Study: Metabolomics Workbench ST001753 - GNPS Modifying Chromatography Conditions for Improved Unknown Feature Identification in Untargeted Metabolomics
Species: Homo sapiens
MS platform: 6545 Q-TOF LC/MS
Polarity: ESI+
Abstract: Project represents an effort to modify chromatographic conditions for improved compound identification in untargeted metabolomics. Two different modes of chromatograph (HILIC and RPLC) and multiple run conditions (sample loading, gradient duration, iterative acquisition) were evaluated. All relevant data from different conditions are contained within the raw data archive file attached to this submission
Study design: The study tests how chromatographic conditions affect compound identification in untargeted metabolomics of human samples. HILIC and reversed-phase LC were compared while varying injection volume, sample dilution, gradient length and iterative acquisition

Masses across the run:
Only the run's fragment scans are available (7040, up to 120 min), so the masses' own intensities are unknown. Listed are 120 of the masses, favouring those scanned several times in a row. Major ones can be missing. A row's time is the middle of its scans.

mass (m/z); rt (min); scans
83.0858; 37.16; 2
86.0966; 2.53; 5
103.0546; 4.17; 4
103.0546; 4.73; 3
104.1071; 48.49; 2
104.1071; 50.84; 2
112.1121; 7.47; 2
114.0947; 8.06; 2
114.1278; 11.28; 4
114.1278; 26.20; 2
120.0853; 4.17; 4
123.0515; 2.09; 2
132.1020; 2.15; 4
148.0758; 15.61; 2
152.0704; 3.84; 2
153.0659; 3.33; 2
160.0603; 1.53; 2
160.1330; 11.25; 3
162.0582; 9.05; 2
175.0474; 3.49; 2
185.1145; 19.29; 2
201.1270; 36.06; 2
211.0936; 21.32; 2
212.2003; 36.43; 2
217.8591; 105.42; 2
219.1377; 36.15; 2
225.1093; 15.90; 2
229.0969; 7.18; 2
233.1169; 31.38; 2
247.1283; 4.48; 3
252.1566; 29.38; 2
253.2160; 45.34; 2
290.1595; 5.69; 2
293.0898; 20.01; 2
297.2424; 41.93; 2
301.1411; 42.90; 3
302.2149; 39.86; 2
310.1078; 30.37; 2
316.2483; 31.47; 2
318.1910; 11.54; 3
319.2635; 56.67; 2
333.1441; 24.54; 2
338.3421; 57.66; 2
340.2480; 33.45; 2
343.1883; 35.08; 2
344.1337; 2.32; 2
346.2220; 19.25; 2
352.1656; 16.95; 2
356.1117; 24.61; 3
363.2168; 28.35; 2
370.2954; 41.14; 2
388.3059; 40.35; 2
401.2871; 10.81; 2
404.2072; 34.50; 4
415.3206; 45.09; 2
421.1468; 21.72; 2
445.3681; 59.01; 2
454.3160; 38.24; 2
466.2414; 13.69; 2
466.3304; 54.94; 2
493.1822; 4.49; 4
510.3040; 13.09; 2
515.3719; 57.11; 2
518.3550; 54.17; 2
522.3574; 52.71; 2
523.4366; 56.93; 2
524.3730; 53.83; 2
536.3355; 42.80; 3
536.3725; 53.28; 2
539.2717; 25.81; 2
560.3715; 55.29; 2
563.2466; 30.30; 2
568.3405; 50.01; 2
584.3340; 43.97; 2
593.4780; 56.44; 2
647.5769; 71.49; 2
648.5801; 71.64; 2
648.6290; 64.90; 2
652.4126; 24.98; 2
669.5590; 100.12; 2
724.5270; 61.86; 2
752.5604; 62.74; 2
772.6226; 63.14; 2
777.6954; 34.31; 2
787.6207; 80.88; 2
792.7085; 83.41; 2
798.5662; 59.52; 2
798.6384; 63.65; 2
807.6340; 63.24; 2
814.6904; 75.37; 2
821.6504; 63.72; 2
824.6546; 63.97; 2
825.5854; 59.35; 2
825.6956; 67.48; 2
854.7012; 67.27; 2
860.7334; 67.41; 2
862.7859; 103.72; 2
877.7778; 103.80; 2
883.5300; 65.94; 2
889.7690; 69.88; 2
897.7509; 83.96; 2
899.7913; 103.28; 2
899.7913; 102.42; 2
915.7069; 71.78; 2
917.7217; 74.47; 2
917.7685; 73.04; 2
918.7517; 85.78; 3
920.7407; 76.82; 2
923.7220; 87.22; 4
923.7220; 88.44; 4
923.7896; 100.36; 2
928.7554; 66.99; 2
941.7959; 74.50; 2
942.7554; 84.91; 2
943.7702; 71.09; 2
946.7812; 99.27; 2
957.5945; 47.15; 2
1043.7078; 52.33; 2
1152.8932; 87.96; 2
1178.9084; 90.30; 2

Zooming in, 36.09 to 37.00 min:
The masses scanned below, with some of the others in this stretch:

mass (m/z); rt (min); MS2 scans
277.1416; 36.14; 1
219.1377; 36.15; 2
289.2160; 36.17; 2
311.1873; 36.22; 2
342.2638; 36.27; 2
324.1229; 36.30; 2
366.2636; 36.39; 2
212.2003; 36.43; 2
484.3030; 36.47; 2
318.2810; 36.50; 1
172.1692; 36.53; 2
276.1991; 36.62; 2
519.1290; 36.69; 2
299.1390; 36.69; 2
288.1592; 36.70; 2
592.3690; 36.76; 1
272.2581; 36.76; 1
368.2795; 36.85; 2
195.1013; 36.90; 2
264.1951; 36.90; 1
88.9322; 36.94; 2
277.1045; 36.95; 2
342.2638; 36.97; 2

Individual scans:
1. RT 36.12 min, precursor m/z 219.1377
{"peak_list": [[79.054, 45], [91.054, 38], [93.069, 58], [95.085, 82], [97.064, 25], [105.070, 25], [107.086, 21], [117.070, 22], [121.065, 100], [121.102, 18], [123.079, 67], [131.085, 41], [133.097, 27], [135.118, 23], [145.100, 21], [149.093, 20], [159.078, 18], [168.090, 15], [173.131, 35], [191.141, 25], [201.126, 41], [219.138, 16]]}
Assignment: Ion formula C14H19O2+; adduct and structure open.
Peak formulas, by exact mass:
- m/z 79.054 C6H7+
- m/z 91.054 C7H7+
- m/z 93.069 C7H9+
- m/z 95.085 C7H11+
- m/z 97.064 C6H9O+
- m/z 105.070 C8H9+
- m/z 107.086 C8H11+
- m/z 117.070 C9H9+
- m/z 121.065 C8H9O+ (loss of C6H10O)
- m/z 121.102 C9H13+ (loss of C5H6O2)
- m/z 131.085 C10H11+ (loss of C4H8O2)
- m/z 145.100 C11H13+ (loss of C3H6O2)
- m/z 173.131 C13H17+ (loss of CH2O2)
- m/z 201.126 C14H17O+ (loss of H2O)
- m/z 219.138 C14H19O2+ precursor

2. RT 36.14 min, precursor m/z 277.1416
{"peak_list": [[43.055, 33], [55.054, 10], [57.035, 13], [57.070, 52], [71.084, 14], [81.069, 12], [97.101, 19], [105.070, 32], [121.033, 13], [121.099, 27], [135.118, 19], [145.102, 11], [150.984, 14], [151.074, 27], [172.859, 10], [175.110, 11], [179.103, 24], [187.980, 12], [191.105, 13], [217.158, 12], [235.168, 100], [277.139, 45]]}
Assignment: Low-mass fragments fit 105.070 C8H9+, 97.101 C7H13+, 57.070 C4H9+, 55.054 C4H7+, 43.055 C3H7+.

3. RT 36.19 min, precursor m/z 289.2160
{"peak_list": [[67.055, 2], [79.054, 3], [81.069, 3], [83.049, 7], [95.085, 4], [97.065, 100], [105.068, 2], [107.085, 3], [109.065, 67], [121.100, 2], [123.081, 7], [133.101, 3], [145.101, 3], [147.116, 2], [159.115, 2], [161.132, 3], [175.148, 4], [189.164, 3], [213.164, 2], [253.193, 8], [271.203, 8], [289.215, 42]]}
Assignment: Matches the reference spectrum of Testosterone. Formula C19H28O2, ion [M+H]+, structure CC12CCC(=O)C=C1CCC1C2CCC2(C)C(O)CCC12. Class: Steroids and steroid derivatives.
Peak formulas, by exact mass:
- m/z 79.054 C6H7+
- m/z 81.069 C6H9+
- m/z 83.049 C5H7O+
- m/z 95.085 C7H11+
- m/z 97.065 C6H9O+
- m/z 107.085 C8H11+
- m/z 109.065 C7H9O+
- m/z 121.100 C9H13+
- m/z 123.081 C8H11O+
- m/z 133.101 C10H13+
- m/z 145.101 C11H13+
- m/z 147.116 C11H15+
- m/z 161.132 C12H17+
- m/z 175.148 C13H19+
- m/z 189.164 C14H21+
- m/z 253.193 C19H25+ (loss of 2 H2O)
- m/z 289.215 C19H29O2+ precursor

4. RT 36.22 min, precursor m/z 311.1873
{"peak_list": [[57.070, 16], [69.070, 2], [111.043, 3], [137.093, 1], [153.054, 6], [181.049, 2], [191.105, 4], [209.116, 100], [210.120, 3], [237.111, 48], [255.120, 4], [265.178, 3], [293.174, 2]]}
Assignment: pranolium, C18H26NO2, [M+Na]+, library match (level 2). SMILES CC(C)[N+](C)(C)CC(O)COc1cccc2ccccc12. Compound class: Benzenoids > Naphthalenes.
Peak formulas, by exact mass:
- m/z 57.070 C4H9+
- m/z 111.043 C6H7O2+
- m/z 191.105 C10H16NaO2+
- m/z 209.116 C13H16NNa+•
- m/z 237.111 C14H16NNaO+•

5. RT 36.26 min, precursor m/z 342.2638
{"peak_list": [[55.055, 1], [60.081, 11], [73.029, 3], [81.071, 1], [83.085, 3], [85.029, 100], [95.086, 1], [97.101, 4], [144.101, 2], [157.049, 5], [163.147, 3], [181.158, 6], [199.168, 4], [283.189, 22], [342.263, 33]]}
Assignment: Level 3: CAR 12:1 | C19H35NO4 | [M+H]+. The chain is known only by its carbons and double bonds.
Peak formulas, by exact mass:
- m/z 60.081 C3H10N+
- m/z 85.029 C4H5O2+
- m/z 157.049 C7H9O4+
- m/z 181.158 C12H21O+
- m/z 283.189 C16H27O4+ (loss of C3H9N)
- m/z 342.263 C19H36NO4+ precursor

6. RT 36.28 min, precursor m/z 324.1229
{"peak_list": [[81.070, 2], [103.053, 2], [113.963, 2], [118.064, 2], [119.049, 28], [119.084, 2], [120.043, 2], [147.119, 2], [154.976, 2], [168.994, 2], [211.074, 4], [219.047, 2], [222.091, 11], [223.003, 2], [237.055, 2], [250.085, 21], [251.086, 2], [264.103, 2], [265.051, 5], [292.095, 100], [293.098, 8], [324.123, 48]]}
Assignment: Ion formula C19H18NO4+; adduct and structure open. Class: Azoles.
Peak formulas, by exact mass:
- m/z 119.049 C8H7O+
- m/z 222.091 C15H12NO+
- m/z 250.085 C16H12NO2+ (loss of C3H6O2)
- m/z 292.095 C18H14NO3+ (loss of CH4O)
- m/z 324.123 C19H18NO4+ precursor

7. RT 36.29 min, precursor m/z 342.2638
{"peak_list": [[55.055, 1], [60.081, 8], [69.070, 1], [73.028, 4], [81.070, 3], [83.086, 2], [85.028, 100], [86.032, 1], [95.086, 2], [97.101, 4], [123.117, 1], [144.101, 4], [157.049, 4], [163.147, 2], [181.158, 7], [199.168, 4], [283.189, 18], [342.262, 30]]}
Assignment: [M+H]+ of CAR 12:1, C19H35NO4 (rule-based lipid annotation). Double-bond position and branching are not determined.
Peak formulas, by exact mass:
- m/z 60.081 C3H10N+
- m/z 73.028 C3H5O2+
- m/z 85.028 C4H5O2+
- m/z 157.049 C7H9O4+
- m/z 181.158 C12H21O+
- m/z 199.168 C12H23O2+
- m/z 283.189 C16H27O4+ (loss of C3H9N)
- m/z 342.262 C19H36NO4+ precursor

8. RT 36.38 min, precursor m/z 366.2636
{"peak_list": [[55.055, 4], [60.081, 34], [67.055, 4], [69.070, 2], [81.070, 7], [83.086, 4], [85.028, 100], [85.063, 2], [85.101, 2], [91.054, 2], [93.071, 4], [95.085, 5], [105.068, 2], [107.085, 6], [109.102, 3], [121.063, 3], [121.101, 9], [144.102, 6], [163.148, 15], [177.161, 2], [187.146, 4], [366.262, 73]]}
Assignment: Ion formula C21H36NO4+; adduct and structure open. Class: Fatty Acyls.
Peak formulas, by exact mass:
- m/z 60.081 C3H10N+
- m/z 67.055 C5H7+
- m/z 81.070 C6H9+
- m/z 85.028 C4H5O2+
- m/z 95.085 C7H11+
- m/z 107.085 C8H11+
- m/z 121.101 C9H13+
- m/z 144.102 C7H14NO2+
- m/z 163.148 C12H19+
- m/z 366.262 C21H36NO4+ precursor

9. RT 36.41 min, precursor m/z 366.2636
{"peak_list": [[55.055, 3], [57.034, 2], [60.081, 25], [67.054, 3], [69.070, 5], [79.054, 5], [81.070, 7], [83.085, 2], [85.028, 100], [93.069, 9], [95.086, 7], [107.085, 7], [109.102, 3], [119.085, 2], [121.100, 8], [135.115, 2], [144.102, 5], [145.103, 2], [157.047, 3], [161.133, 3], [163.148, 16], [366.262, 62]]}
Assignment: Ion formula C21H36NO4+; adduct and structure open. Class: Fatty Acyls.
Peak formulas, by exact mass:
- m/z 60.081 C3H10N+
- m/z 69.070 C5H9+
- m/z 79.054 C6H7+
- m/z 81.070 C6H9+
- m/z 85.028 C4H5O2+
- m/z 93.069 C7H9+
- m/z 95.086 C7H11+
- m/z 107.085 C8H11+
- m/z 121.100 C9H13+
- m/z 144.102 C7H14NO2+
- m/z 163.148 C12H19+
- m/z 366.262 C21H36NO4+ precursor

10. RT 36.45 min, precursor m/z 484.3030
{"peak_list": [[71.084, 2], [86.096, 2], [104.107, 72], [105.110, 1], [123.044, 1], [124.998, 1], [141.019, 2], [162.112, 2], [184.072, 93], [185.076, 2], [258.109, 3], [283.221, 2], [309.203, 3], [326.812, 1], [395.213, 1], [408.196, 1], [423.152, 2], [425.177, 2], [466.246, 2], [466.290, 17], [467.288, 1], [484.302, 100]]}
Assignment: Tentatively the lipid LPC 14:0;O (C22H46NO8P, [M+H]+).
Peak formulas, by exact mass:
- m/z 104.107 C5H14NO+
- m/z 466.290 C22H45NO7P+ (loss of H2O)
- m/z 484.302 C22H47NO8P+ precursor

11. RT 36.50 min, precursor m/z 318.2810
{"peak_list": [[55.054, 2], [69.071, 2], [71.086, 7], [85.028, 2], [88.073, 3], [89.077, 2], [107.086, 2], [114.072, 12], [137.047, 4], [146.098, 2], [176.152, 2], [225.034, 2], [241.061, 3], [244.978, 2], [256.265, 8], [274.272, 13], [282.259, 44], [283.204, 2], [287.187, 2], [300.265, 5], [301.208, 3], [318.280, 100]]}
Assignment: Precursor loses 2 H2O to 282.259. Low-mass fragments fit 71.086 C5H11+, 55.054 C4H7+.

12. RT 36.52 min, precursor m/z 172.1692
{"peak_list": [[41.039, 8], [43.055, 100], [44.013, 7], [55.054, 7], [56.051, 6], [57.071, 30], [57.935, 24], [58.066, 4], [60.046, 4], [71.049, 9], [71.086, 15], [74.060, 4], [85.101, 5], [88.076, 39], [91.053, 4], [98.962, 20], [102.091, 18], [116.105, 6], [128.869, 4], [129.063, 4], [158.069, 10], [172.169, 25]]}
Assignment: Ion C10H22NO+, likely [M+H]+ of C10H21NO; structure open.
Peak formulas, by exact mass:
- m/z 41.039 C3H5+
- m/z 43.055 C3H7+
- m/z 44.013 CH2NO+
- m/z 55.054 C4H7+
- m/z 57.071 C4H9+
- m/z 58.066 C3H8N+
- m/z 71.049 C4H7O+
- m/z 71.086 C5H11+
- m/z 85.101 C6H13+ (loss of C4H9NO)
- m/z 88.076 C4H10NO+ (loss of C6H12)
- m/z 102.091 C5H12NO+ (loss of C5H10)
- m/z 172.169 C10H22NO+ precursor
Ranked candidates for C10H21NO [M+H]+:
- Decanamide, CCCCCCCCCC(N)=O 0.46
- something else 0.54

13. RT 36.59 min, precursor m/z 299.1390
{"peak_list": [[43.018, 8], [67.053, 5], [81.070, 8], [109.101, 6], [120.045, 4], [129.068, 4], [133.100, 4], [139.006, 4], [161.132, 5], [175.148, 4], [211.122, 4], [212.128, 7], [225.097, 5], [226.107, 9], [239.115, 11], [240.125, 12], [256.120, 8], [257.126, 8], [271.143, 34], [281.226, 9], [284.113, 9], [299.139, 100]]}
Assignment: Ion formula probably C17H19N2O3+.
Peak formulas, by exact mass:
- m/z 43.018 C2H3O+
- m/z 81.070 C6H9+
- m/z 109.101 C8H13+
- m/z 133.100 C10H13+
- m/z 211.122 C14H15N2+ (loss of C3H4O3)
- m/z 240.125 C15H16N2O+•
- m/z 256.120 C15H16N2O2+•
- m/z 271.143 C16H19N2O2+ (loss of CO)
- m/z 299.139 C17H19N2O3+ precursor

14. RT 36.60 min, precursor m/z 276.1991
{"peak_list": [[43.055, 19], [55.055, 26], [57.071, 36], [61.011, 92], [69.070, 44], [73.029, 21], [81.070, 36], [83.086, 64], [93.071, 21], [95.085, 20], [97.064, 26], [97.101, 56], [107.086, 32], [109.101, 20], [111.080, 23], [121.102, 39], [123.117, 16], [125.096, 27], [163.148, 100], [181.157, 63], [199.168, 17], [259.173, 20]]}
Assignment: Precursor loses NH3 to 259.173. Candidate ion formulas, none certain: C14H30NO2S+, score 0.81. Top candidate: [M+H]+ of C14H29NO2S. If C14H30NO2S+: assigned ions: 259.173 C14H27O2S+, 199.168 C12H23O2+, 181.157 C12H21O+, 163.148 C12H19+, 125.096 C8H13O+, 123.117 C9H15+, 121.102 C9H13+, 111.080 C7H11O+, 109.101 C8H13+, 107.086 C8H11+, 97.101 C7H13+, 97.064 C6H9O+, 95.085 C7H11+, 93.071 C7H9+, 83.086 C6H11+, 81.070 C6H9+, 73.029 C3H5O2+, 69.070 C5H9+, 61.011 C2H5S+, 57.071 C4H9+, 55.055 C4H7+, 43.055 C3H7+.

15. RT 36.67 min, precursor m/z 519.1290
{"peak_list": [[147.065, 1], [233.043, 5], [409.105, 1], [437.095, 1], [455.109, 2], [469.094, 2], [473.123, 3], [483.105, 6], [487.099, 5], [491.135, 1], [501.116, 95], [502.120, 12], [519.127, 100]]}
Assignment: Ion formula probably C28H23O10+.
Peak formulas, by exact mass:
- m/z 233.043 C12H9O5+
- m/z 483.105 C28H19O8+ (loss of 2 H2O)
- m/z 487.099 C27H19O9+ (loss of CH4O)
- m/z 501.116 C28H21O9+ (loss of H2O)
- m/z 519.127 C28H23O10+ precursor

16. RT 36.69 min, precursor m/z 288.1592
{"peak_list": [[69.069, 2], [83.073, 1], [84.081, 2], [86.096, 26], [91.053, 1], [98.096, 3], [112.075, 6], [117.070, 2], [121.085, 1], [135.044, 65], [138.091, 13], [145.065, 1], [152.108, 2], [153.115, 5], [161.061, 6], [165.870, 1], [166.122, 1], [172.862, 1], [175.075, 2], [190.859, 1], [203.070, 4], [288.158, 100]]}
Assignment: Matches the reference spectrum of Piperanine. Formula C17H21NO3, ion [M+H]+, structure O=C(C=CCCc1ccc2c(c1)OCO2)N1CCCCC1. Class: Organoheterocyclic compounds / Benzodioxoles.
Peak formulas, by exact mass:
- m/z 69.069 C5H9+
- m/z 84.081 C5H10N+ tetrahydropyridinium (piperidine type)
- m/z 86.096 C5H12N+ (piece *N1CCCCC1)
- m/z 98.096 C6H12N+
- m/z 112.075 C6H10NO+ (piece *C(=O)N1CCCCC1)
- m/z 117.070 C9H9+
- m/z 135.044 C8H7O2+ methylenedioxybenzyl or methoxybenzoyl
- m/z 138.091 C8H12NO+ (piece *C=CC(=O)N1CCCCC1)
- m/z 145.065 C10H9O+
- m/z 166.122 C10H16NO+ (piece *CCC=CC(=O)N1CCCCC1)
- m/z 175.075 C11H11O2+ (piece *C=CCCc1ccc2c(c1)OCO2)
- m/z 203.070 C12H11O3+ (piece *C(=O)C=CCCc1ccc2c(c1)OCO2)
- m/z 288.158 C17H22NO3+ precursor

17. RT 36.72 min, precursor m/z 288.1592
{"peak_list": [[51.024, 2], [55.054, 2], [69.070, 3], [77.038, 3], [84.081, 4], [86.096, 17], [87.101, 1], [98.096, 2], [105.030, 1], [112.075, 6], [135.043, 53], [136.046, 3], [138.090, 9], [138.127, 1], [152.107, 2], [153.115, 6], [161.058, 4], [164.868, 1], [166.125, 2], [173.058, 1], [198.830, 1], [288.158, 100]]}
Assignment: Neutral formula C17H21NO3 ([M+H]+); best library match Piperanine, SMILES O=C(C=CCCc1ccc2c(c1)OCO2)N1CCCCC1. Regioisomers cannot be ruled out by MS2. Class: Organoheterocyclic compounds / Benzodioxoles.
Peak formulas, by exact mass:
- m/z 69.070 C5H9+
- m/z 84.081 C5H10N+ tetrahydropyridinium (piperidine type)
- m/z 86.096 C5H12N+ (piece *N1CCCCC1)
- m/z 98.096 C6H12N+
- m/z 112.075 C6H10NO+ (piece *C(=O)N1CCCCC1)
- m/z 135.043 C8H7O2+ methylenedioxybenzyl or methoxybenzoyl
- m/z 138.090 C8H12NO+ (piece *C=CC(=O)N1CCCCC1)
- m/z 152.107 C9H14NO+ (piece *CC=CC(=O)N1CCCCC1)
- m/z 288.158 C17H22NO3+ precursor

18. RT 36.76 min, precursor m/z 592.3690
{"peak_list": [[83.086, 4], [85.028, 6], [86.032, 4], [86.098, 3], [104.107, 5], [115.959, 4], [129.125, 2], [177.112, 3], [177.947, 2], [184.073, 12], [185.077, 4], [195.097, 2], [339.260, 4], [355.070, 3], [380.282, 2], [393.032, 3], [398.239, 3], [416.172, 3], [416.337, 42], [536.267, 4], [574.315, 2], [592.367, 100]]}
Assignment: Precursor loses C6H8O6 to 416.337. Low-mass fragments fit 104.107 C5H14NO+, 85.028 C4H5O2+, 83.086 C6H11+.

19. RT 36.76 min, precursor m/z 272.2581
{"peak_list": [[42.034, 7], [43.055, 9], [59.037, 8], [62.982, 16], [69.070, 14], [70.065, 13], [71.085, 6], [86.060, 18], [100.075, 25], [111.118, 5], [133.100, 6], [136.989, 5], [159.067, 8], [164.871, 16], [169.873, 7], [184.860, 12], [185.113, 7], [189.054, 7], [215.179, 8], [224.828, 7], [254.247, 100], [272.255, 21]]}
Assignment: Ion formula C16H34NO2+; adduct and structure open.
Peak formulas, by exact mass:
- m/z 42.034 C2H4N+
- m/z 43.055 C3H7+
- m/z 69.070 C5H9+
- m/z 70.065 C4H8N+
- m/z 71.085 C5H11+
- m/z 86.060 C4H8NO+
- m/z 100.075 C5H10NO+
- m/z 133.100 C10H13+
- m/z 254.247 C16H32NO+ (loss of H2O)
- m/z 272.255 C16H34NO2+ precursor

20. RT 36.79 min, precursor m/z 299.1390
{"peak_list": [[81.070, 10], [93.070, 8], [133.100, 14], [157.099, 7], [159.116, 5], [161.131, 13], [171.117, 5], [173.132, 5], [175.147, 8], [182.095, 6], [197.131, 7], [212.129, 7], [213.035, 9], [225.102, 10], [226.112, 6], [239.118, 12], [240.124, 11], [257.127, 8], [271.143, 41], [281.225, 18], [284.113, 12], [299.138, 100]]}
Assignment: Ion formula probably C17H19N2O3+. This scan alone may not settle the call.
Peak formulas, by exact mass:
- m/z 81.070 C6H9+
- m/z 93.070 C7H9+
- m/z 133.100 C10H13+
- m/z 159.116 C12H15+
- m/z 171.117 C13H15+
- m/z 173.132 C13H17+
- m/z 197.131 C15H17+
- m/z 225.102 C14H13N2O+ (loss of C3H6O2)
- m/z 239.118 C15H15N2O+ (loss of C2H4O2)
- m/z 257.127 C15H17N2O2+ (loss of C2H2O)
- m/z 271.143 C16H19N2O2+ (loss of CO)
- m/z 299.138 C17H19N2O3+ precursor

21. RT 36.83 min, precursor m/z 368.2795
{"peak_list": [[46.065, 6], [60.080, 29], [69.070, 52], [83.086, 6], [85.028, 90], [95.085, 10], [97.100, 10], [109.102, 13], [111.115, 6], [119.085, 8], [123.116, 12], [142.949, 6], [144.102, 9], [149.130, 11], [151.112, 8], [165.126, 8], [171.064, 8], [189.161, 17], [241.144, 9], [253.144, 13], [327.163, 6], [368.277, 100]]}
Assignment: Ion formula C21H38NO4+; adduct and structure open.
Peak formulas, by exact mass:
- m/z 46.065 C2H8N+
- m/z 60.080 C3H10N+
- m/z 69.070 C5H9+
- m/z 83.086 C6H11+
- m/z 85.028 C4H5O2+
- m/z 95.085 C7H11+
- m/z 97.100 C7H13+
- m/z 119.085 C9H11+
- m/z 123.116 C9H15+
- m/z 144.102 C7H14NO2+
- m/z 151.112 C10H15O+
- m/z 241.144 C13H21O4+
- m/z 253.144 C14H21O4+
- m/z 368.277 C21H38NO4+ precursor

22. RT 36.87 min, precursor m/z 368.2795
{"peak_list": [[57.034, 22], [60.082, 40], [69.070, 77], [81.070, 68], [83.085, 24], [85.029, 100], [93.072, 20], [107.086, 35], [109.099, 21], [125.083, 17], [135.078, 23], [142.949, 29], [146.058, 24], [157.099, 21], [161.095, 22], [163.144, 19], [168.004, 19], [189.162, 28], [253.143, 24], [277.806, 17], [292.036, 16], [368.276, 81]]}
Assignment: Candidate ion formulas, none certain: C21H38NO4+, score 0.70. If C21H38NO4+: assigned ions: 253.143 C14H21O4+, 161.095 C11H13O+, 107.086 C8H11+, 85.029 C4H5O2+, 83.085 C6H11+, 81.070 C6H9+, 69.070 C5H9+, 60.082 C3H10N+, 57.034 C3H5O+.

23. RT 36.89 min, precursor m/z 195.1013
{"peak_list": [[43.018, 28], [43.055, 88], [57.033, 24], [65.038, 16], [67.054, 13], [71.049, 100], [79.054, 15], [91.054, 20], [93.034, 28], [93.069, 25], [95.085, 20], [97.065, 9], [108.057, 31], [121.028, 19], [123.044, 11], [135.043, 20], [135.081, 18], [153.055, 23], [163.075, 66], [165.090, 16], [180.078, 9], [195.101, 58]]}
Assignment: Ion formula C11H15O3+; adduct and structure open.
Peak formulas, by exact mass:
- m/z 43.018 C2H3O+
- m/z 43.055 C3H7+
- m/z 57.033 C3H5O+
- m/z 65.038 C5H5+
- m/z 67.054 C5H7+
- m/z 71.049 C4H7O+
- m/z 79.054 C6H7+
- m/z 91.054 C7H7+
- m/z 93.034 C6H5O+
- m/z 93.069 C7H9+
- m/z 95.085 C7H11+
- m/z 97.065 C6H9O+ (loss of C5H6O2)
- m/z 108.057 C7H8O+•
- m/z 121.028 C7H5O2+ (loss of C4H10O)
- m/z 123.044 C7H7O2+ (loss of C4H8O)
- m/z 135.043 C8H7O2+ (loss of C3H8O)
- m/z 135.081 C9H11O+ (loss of C2H4O2)
- m/z 153.055 C8H9O3+ (loss of C3H6)
- m/z 163.075 C10H11O2+ (loss of CH4O)
- m/z 165.090 C10H13O2+ (loss of CH2O)
- m/z 195.101 C11H15O3+ precursor

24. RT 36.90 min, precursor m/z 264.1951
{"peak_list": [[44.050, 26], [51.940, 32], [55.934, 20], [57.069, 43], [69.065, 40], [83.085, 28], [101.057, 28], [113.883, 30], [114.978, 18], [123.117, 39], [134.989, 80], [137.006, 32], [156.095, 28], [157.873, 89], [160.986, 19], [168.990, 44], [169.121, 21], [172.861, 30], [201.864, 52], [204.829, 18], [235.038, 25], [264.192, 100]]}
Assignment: Low-mass fragments fit 123.117 C9H15+, 83.085 C6H11+, 57.069 C4H9+, 44.050 C2H6N+.

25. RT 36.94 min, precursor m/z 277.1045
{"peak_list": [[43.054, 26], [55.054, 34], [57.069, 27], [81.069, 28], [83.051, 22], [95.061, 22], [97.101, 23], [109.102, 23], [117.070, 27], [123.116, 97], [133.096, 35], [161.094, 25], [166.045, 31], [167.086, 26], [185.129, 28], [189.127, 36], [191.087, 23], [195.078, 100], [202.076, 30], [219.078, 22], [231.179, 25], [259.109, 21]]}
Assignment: Ion formula probably C13H18NaO5+.

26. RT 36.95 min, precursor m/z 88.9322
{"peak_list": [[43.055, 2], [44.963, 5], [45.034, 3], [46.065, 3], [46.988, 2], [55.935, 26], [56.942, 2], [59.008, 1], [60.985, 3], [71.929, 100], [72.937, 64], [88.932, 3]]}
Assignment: Reads as inorganic or metal-containing ion.

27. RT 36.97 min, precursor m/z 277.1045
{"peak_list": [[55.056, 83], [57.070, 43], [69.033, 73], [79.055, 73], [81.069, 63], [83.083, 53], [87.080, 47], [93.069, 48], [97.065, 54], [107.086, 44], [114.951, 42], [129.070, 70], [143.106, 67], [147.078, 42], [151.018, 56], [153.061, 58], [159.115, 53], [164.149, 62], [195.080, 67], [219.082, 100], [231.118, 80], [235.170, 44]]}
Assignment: Ion formula probably C10H17N2O7+. The call may need more than this one scan. Much of the strong signal is not assigned to this ion.

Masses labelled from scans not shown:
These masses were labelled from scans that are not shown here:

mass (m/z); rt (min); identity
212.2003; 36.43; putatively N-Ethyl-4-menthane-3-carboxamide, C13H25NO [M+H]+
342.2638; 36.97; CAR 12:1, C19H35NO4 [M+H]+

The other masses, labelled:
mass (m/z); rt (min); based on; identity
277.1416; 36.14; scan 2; unknown
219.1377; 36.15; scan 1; C14H19O2+
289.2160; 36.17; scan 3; putatively Testosterone, C19H28O2 [M+H]+
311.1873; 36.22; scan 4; putatively pranolium, C18H26NO2 [M+Na]+
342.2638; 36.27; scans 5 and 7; CAR 12:1, C19H35NO4 [M+H]+
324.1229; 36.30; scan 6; C19H18NO4+
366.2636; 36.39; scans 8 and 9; C21H36NO4+
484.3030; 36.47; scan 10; tentatively LPC 14:0;O, C22H46NO8P [M+H]+
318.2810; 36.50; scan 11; unknown
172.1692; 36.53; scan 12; probably C10H21NO [M+H]+
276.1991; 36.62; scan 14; unknown
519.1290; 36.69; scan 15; tentatively C28H23O10+
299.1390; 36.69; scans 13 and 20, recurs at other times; tentatively C17H19N2O3+ (perhaps background, or a peak's tail)
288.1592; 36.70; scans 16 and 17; putatively Piperanine, C17H21NO3 [M+H]+
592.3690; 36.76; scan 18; unknown
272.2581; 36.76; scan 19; C16H34NO2+
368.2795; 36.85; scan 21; C21H38NO4+
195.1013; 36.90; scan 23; C11H15O3+
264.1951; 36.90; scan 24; unknown
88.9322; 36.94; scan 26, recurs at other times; probably an inorganic or metal-containing ion (perhaps background, or a peak's tail)
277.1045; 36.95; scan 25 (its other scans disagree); tentatively C13H18NaO5+